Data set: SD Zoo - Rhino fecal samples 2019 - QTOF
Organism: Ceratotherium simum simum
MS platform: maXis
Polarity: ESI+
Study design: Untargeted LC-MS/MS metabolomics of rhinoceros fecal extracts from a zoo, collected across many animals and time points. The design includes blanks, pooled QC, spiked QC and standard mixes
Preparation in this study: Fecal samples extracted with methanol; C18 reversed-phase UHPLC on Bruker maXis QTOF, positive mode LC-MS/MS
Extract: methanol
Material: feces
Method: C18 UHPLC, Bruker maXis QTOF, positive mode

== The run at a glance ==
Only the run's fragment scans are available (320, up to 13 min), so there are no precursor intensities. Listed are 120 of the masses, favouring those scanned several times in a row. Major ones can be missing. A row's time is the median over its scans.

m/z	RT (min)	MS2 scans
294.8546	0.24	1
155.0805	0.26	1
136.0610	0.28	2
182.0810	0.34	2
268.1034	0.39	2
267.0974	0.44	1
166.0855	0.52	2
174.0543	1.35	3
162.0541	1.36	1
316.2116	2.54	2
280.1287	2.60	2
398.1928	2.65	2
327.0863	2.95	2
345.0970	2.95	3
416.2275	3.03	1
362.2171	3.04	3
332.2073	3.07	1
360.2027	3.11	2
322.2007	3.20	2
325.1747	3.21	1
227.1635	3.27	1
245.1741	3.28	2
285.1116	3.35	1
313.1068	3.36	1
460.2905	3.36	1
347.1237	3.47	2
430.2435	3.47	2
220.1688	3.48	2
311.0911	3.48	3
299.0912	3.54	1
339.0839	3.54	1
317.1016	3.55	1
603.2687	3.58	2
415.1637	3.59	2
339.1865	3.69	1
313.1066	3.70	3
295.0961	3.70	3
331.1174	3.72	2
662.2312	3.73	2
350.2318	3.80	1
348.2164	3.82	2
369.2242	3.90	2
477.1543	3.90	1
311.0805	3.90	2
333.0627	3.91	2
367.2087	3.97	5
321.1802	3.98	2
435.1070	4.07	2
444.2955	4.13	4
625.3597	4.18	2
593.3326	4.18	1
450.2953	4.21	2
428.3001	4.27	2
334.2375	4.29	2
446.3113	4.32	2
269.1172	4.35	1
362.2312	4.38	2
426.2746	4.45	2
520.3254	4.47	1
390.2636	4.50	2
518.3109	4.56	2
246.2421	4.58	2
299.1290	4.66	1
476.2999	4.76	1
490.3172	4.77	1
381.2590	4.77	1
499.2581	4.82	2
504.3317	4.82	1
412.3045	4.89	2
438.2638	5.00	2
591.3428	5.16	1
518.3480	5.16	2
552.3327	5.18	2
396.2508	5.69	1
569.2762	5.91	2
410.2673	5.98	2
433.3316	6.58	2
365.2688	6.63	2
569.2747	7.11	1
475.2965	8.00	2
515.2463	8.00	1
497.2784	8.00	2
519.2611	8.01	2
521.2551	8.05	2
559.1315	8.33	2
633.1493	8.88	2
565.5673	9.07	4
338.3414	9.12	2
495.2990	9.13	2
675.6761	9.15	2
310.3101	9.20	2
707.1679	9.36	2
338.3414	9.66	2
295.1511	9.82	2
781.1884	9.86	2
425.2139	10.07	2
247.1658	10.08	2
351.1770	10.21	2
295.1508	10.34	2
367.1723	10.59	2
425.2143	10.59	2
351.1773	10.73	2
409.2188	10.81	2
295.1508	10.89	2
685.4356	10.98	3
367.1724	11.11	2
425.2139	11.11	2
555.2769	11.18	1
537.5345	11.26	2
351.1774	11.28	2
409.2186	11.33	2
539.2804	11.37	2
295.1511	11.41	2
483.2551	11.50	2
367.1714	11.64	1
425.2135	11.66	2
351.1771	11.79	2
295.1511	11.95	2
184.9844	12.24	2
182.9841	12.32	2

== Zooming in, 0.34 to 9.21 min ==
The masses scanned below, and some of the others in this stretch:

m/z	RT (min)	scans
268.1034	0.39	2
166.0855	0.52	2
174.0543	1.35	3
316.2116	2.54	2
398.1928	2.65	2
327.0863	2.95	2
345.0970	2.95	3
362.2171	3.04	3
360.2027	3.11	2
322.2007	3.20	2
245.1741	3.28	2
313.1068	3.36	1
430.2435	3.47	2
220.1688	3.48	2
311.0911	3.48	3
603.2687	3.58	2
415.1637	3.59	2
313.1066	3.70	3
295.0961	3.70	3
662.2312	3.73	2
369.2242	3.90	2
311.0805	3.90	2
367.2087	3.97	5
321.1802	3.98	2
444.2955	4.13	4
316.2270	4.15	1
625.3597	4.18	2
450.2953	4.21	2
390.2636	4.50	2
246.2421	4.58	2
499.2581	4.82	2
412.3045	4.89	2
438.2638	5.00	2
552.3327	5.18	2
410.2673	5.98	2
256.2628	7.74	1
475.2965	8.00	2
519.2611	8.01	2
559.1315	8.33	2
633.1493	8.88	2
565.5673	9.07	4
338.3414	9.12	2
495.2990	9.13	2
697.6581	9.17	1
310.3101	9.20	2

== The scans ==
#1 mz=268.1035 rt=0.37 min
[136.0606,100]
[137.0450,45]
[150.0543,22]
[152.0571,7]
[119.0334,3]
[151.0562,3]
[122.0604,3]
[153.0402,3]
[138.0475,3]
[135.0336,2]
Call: [M+H]+ of C10H13N5O4; best candidate, uncertain: Adenosine, Nc1ncnc2c1ncn2C1OC(CO)C(O)C1O.
Possible structures for C10H13N5O4 [M+H]+ (probability):
Adenosine, Nc1ncnc2c1ncn2C1OC(CO)C(O)C1O: 65%
2'-Deoxyguanosine, N=c1nc(O)c2ncn(C3CC(O)C(CO)O3)c2[nH]1: 3%
something else: 32%
Peak formulas, by exact mass:
150.0543 C8H8NO2+ loss of C2H6N4O2
137.0450 C5H5N4O+ loss of C5H9NO3
136.0606 C5H6N5+ loss of C5H8O4

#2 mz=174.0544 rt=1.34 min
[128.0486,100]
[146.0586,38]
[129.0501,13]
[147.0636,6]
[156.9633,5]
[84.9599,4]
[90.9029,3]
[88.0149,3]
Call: [M+H]+ of C10H7NO2; best candidate, uncertain: 2-quinolinecarboxylic acid, O=C(O)c1ccc2ccccc2n1.
Possible structures for C10H7NO2 [M+H]+ (probability):
2-quinolinecarboxylic acid, O=C(O)c1ccc2ccccc2n1: 64%
something else: 36%
Peak formulas, by exact mass:
146.0586 C9H8NO+ loss of CO
128.0486 C9H6N+ loss of CH2O2

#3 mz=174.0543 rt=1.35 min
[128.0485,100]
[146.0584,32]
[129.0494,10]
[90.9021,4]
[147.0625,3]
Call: [M+H]+ of C10H7NO2; best candidate, uncertain: 2-quinolinecarboxylic acid, O=C(O)c1ccc2ccccc2n1.
Possible structures for C10H7NO2 [M+H]+ (probability):
2-quinolinecarboxylic acid, O=C(O)c1ccc2ccccc2n1: 64%
something else: 36%
Peak formulas, by exact mass:
146.0584 C9H8NO+ loss of CO
128.0485 C9H6N+ loss of CH2O2

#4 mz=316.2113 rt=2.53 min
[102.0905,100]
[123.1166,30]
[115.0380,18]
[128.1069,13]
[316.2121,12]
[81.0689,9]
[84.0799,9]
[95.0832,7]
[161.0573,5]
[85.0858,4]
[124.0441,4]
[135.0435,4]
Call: Likely formula C16H29NO5 ([M+H]+, ion C16H30NO5+). Likely class: Fatty Acyls.
Possible structures for C16H29NO5 [M+H]+ (probability):
COC(=O)CCC(=O)OCCN1C(C)(C)CC(O)CC1(C)C: 11%
CC1(C)CC(OC(=O)CCCC(=O)O)CC(C)(C)N1CCO (in silico): 3%
COC(=O)CCC(=O)OC1CC(C)(C)N(CCO)C(C)(C)C1 (in silico): 3%
something else: 83%
Peak formulas, by exact mass:
316.2121 precursor
161.0573 C10H9O2+
128.1069 C7H14NO+ loss of C9H16O4
123.1166 C9H15+ loss of C7H15NO5
115.0380 C5H7O3+
102.0905 C5H12NO+
84.0799 C5H10N+
81.0689 C6H9+

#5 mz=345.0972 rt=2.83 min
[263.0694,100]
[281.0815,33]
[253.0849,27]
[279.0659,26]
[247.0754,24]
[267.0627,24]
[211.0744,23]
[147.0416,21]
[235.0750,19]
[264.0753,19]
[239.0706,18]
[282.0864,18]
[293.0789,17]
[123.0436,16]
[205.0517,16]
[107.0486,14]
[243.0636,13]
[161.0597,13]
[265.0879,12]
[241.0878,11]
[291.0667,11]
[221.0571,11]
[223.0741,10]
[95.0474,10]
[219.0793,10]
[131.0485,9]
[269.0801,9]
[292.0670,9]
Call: Best ion formula, uncertain: C18H17O7+.
Possible structures for C18H16O7 [M+H]+ (probability):
O=C(O)C=CC1=CC2C(O)C3OC(=O)C(C13)C2c1ccc(O)c(O)c1: 8%
O=C1OC(c2ccc(O)c(O)c2)C(CO)C1=Cc1ccc(O)c(O)c1: 5%
O=C1OC(c2ccc(O)c(O)c2)C2COC(c3ccc(O)c(O)c3)C12: 4%
something else: 83%
Peak formulas, by exact mass:
269.0801 C16H13O4+ loss of C2H4O3
267.0627 C16H11O4+ loss of C2H6O3
263.0694 C17H11O3+
253.0849 C16H13O3+ loss of C2H4O4
247.0754 C17H11O2+
243.0636 C14H11O4+ loss of C4H6O3
235.0750 C16H11O2+ loss of C2H6O5
223.0741 C15H11O2+ loss of C3H6O5
221.0571 C15H9O2+ loss of C3H8O5
219.0793 C16H11O+ loss of C2H6O6
211.0744 C14H11O2+ loss of C4H6O5
161.0597 C10H9O2+ loss of C8H8O5
131.0485 C9H7O+
123.0436 C7H7O2+
107.0486 C7H7O+
95.0474 C6H7O+

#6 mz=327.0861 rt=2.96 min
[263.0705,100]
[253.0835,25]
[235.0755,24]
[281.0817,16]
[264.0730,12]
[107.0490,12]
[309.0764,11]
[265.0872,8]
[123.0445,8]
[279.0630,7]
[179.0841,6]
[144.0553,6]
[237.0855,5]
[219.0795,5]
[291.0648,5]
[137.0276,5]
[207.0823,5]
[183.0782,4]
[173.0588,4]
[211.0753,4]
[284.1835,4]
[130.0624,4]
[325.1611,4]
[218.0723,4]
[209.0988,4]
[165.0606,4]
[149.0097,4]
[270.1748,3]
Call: Composition C18H15O6+; not identified further. This scan alone may not settle the call.

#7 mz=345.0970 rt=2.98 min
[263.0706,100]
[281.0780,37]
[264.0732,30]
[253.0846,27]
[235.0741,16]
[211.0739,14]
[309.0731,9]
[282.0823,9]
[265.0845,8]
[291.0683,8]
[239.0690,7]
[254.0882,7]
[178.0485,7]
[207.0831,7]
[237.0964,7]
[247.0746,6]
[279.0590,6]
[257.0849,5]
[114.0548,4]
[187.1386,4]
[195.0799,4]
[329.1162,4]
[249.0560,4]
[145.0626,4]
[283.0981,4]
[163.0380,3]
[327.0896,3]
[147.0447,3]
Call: Best ion formula, uncertain: C18H17O7+. This ion alone may not settle the call.

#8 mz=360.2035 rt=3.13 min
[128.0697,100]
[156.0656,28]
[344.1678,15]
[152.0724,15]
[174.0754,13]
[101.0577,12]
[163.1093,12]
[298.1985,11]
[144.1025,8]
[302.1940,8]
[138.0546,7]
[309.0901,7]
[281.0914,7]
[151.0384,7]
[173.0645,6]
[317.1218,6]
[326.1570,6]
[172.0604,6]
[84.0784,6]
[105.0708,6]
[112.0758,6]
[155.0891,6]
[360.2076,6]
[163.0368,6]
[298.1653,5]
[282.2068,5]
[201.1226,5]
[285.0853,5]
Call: Likely formula C17H29NO7 ([M+H]+, ion C17H30NO7+). This scan alone may not settle the call.
Peak formulas, by exact mass:
344.1678 C16H26NO7+ loss of CH4
326.1570 C16H24NO6+
302.1940 C15H28NO5+ loss of C2H2O2
298.1985 C16H28NO4+ loss of CH2O3
174.0754 C7H12NO4+ loss of C10H18O3
172.0604 C7H10NO4+ loss of C10H20O3
163.1093 C11H15O+ loss of C6H15NO6
163.0368 C9H7O3+
156.0656 C7H10NO3+
151.0384 C8H7O3+
138.0546 C7H8NO2+
128.0697 C6H10NO2+
112.0758 C6H10NO+
101.0577 C5H9O2+

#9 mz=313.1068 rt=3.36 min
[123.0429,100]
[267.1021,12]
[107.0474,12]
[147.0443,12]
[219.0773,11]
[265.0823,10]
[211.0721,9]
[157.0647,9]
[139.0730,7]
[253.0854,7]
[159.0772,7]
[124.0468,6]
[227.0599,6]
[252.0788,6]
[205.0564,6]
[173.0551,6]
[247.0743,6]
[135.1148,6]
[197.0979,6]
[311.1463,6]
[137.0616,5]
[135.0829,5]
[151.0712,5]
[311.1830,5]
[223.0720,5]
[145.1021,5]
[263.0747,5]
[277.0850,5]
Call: Likely formula C18H16O5 ([M+H]+, ion C18H17O5+).
Peak formulas, by exact mass:
277.0850 C18H13O3+ loss of 2 H2O
265.0823 C17H13O3+ loss of CH4O2
253.0854 C16H13O3+ loss of C2H4O2
247.0743 C17H11O2+
223.0720 C15H11O2+ loss of C3H6O3
219.0773 C16H11O+ loss of C2H6O4
211.0721 C14H11O2+ loss of C4H6O3
157.0647 C11H9O+ loss of C7H8O4
123.0429 C7H7O2+ loss of C11H10O3
107.0474 C7H7O+

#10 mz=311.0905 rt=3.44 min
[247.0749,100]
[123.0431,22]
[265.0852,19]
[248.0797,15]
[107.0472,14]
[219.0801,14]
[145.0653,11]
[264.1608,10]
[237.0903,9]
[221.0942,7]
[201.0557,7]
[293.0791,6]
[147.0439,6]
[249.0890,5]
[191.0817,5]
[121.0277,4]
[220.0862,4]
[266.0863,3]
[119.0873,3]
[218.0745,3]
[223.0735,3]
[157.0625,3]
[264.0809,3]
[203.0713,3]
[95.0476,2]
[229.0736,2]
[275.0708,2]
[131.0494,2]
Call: Likely formula C18H14O5 ([M+H]+, ion C18H15O5+).
Peak formulas, by exact mass:
293.0791 C18H13O4+ loss of H2O
265.0852 C17H13O3+ loss of CH2O2
249.0890 C17H13O2+ loss of CH2O3
247.0749 C17H11O2+ loss of CH2O2 + H2O
237.0903 C16H13O2+ loss of C2H2O3
221.0942 C16H13O+ loss of C2H2O4
219.0801 C16H11O+ loss of C2H4O4
147.0439 C9H7O2+ loss of C9H8O3
123.0431 C7H7O2+ loss of C11H8O3
107.0472 C7H7O+

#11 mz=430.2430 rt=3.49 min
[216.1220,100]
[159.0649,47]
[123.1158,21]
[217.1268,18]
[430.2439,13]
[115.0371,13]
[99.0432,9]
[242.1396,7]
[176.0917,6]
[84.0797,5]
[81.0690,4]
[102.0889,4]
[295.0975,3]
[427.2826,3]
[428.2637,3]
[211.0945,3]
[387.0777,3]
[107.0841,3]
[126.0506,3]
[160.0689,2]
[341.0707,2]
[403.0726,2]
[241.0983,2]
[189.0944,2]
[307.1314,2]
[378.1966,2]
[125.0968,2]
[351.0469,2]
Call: [M+H]+ of C21H35NO8, probably COC(=O)CCC(=O)OCCN1C(C)(C)CC(OC(=O)CCC(=O)OC)CC1(C)C. Likely class: Carboxylic acids and derivatives.
Possible structures for C21H35NO8 [M+H]+ (probability):
COC(=O)CCC(=O)OCCN1C(C)(C)CC(OC(=O)CCC(=O)OC)CC1(C)C: 77%
something else: 23%
Peak formulas, by exact mass:
430.2439 precursor
216.1220 C10H18NO4+
176.0917 C7H14NO4+
159.0649 C7H11O4+ (piece *CCOC(=O)CCC(=O)OC)
123.1158 C9H15+
115.0371 C5H7O3+ (piece *C(=O)CCC(=O)OC)
99.0432 C5H7O2+
84.0797 C5H10N+ tetrahydropyridinium (piperidine type)
81.0690 C6H9+

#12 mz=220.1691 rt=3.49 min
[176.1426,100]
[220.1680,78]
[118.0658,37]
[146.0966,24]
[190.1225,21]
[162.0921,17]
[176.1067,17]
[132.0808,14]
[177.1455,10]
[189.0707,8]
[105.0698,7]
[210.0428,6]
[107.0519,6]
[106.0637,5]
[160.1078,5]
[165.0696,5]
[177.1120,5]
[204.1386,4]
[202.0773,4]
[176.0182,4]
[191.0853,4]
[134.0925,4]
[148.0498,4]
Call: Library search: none. Formula: undetermined. By mass alone: 132.0808 C9H10N+, 105.0698 C8H9+.

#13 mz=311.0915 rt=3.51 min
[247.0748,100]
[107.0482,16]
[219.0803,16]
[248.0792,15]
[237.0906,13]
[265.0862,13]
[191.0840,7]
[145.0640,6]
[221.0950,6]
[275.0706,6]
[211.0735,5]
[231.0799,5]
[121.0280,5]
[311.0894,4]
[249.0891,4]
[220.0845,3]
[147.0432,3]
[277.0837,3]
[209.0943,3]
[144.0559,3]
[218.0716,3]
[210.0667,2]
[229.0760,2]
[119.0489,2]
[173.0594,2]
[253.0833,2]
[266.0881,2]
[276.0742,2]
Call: Likely formula C18H14O5 ([M+H]+, ion C18H15O5+).
Peak formulas, by exact mass:
311.0894 precursor
247.0748 C17H11O2+ loss of CH2O2 + H2O
237.0906 C16H13O2+ loss of C2H2O3
231.0799 C17H11O+ loss of CH4O4
221.0950 C16H13O+ loss of C2H2O4
219.0803 C16H11O+ loss of C2H4O4
211.0735 C14H11O2+ loss of C4H4O3
191.0840 C15H11+ loss of C3H4O5
145.0640 C10H9O+ loss of C8H6O4
121.0280 C7H5O2+ loss of C11H10O3
107.0482 C7H7O+

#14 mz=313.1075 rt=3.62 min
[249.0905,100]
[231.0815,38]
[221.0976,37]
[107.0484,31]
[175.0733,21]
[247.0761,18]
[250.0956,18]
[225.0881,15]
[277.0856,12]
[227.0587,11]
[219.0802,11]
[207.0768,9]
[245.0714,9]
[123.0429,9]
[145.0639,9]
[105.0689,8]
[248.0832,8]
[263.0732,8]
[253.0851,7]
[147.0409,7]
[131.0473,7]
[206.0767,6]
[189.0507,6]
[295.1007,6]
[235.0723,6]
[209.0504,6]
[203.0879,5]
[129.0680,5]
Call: Likely formula C18H16O5 ([M+H]+, ion C18H17O5+).
Peak formulas, by exact mass:
277.0856 C18H13O3+ loss of 2 H2O
253.0851 C16H13O3+ loss of C2H4O2
249.0905 C17H13O2+ loss of CH2O2 + H2O
235.0723 C16H11O2+ loss of C2H6O3
225.0881 C15H13O2+ loss of C3H4O3
219.0802 C16H11O+ loss of C2H6O4
175.0733 C11H11O2+ loss of C7H6O3
145.0639 C10H9O+ loss of C8H8O4
131.0473 C9H7O+ loss of C9H10O4
129.0680 C10H9+ loss of C8H8O5
123.0429 C7H7O2+ loss of C11H10O3
107.0484 C7H7O+
105.0689 C8H9+

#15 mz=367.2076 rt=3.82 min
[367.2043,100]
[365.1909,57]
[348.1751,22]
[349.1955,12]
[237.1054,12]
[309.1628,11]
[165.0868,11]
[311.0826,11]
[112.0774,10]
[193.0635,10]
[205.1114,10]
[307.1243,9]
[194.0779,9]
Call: Best ion formula, uncertain: C18H32NaO6+. This scan alone may not settle the call.

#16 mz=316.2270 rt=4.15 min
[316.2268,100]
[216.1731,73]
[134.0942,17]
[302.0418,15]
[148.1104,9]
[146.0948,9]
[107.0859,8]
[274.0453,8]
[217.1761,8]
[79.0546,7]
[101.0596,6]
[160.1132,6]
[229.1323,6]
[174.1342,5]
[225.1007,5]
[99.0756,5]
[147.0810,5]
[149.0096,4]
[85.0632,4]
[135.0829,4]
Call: Composition C20H30NO2+; not identified further.
Peak formulas, by exact mass:
316.2268 precursor
216.1731 C15H22N+ loss of C5H8O2
148.1104 C10H14N+ loss of C10H16O2
146.0948 C10H12N+ loss of C10H18O2
134.0942 C9H12N+ loss of C11H18O2
107.0859 C8H11+
101.0596 C5H9O2+
85.0632 C5H9O+
79.0546 C6H7+

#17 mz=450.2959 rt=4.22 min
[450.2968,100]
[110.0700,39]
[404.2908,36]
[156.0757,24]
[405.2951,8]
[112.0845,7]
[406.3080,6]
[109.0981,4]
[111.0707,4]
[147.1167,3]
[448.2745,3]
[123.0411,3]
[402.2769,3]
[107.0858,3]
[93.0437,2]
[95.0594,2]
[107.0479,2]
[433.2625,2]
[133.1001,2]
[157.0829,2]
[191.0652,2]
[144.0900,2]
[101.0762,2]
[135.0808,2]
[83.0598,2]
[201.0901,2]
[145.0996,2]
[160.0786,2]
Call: Best ion formula, uncertain: C24H40N3O5+.
Peak formulas, by exact mass:
450.2968 precursor
404.2908 C23H38N3O3+ loss of CH2O2
201.0901 C13H13O2+
191.0652 C6H11N2O5+
156.0757 C6H10N3O2+
147.1167 C11H15+
145.0996 C11H13+
133.1001 C10H13+
110.0700 C5H8N3+
107.0858 C8H11+
107.0479 C7H7O+
95.0594 C5H7N2+
93.0437 C5H5N2+
83.0598 C4H7N2+

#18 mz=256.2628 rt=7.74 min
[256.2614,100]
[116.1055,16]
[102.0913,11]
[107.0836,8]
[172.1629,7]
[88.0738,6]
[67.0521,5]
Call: Likely formula C16H33NO ([M+H]+, ion C16H34NO+). Likely class: Fatty Acyls.
Possible structures for C16H33NO [M+H]+ (probability):
N-hexyldecanamide, CCCCCCCCCC(=O)NCCCCCC: 10%
something else: 90%
Peak formulas, by exact mass:
256.2614 precursor
116.1055 C6H14NO+ loss of C10H20
107.0836 C8H11+
102.0913 C5H12NO+ loss of C11H22
88.0738 C4H10NO+ loss of C12H24

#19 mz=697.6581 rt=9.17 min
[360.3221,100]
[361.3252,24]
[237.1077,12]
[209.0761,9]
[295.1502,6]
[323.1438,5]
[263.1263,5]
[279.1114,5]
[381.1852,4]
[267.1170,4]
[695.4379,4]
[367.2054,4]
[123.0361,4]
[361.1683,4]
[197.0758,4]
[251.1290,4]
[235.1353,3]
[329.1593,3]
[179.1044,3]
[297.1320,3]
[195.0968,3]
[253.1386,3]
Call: Composition C44H86N2NaO2+; not identified further.

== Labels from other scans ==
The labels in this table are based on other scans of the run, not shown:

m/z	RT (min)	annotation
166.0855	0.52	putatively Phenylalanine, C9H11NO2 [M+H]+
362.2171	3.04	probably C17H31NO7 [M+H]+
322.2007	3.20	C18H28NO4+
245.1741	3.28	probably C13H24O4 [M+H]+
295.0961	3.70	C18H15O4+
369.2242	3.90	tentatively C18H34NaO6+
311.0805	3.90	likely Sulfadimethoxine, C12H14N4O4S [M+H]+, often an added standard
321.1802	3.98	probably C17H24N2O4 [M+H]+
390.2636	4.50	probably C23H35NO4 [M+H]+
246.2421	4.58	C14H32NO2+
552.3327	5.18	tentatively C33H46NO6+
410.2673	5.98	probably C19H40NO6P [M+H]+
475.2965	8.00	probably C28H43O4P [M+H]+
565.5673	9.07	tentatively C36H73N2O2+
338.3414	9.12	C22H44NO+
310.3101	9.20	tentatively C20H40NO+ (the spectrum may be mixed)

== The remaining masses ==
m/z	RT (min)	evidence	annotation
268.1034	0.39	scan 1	tentatively Adenosine, C10H13N5O4 [M+H]+
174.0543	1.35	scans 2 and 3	tentatively 2-quinolinecarboxylic acid, C10H7NO2 [M+H]+
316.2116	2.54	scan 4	probably C16H29NO5 [M+H]+
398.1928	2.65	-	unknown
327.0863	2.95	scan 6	probably C18H15O6+
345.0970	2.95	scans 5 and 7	tentatively C18H17O7+
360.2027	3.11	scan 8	probably C17H29NO7 [M+H]+
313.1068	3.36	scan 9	probably C18H16O5 [M+H]+
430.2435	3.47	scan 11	likely COC(=O)CCC(=O)OCCN1C(C)(C)CC(OC(=O)CCC(=O)OC)CC1(C)C, C21H35NO8 [M+H]+, usually a lab contaminant
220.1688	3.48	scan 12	unknown
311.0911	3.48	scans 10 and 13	probably C18H14O5 [M+H]+
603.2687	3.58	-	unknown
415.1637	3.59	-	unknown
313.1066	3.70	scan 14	probably C18H16O5 [M+H]+
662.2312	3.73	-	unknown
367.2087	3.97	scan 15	tentatively C18H32NaO6+
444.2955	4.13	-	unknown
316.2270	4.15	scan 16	C20H30NO2+
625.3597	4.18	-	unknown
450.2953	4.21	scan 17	tentatively C24H40N3O5+
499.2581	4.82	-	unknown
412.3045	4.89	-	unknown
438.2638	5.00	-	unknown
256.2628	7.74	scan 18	probably C16H33NO [M+H]+
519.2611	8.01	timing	probably [M+2Na-H]+ of the molecule that gives 475.2965 (C28H43O4P)
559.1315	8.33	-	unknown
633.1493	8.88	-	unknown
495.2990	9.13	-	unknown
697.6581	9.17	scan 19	C44H86N2NaO2+

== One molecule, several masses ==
- At 8.00 min, 2 masses probably come from one molecule, C28H43O4P: 475.2965 [M+H]+ and 519.2611 [M+2Na-H]+.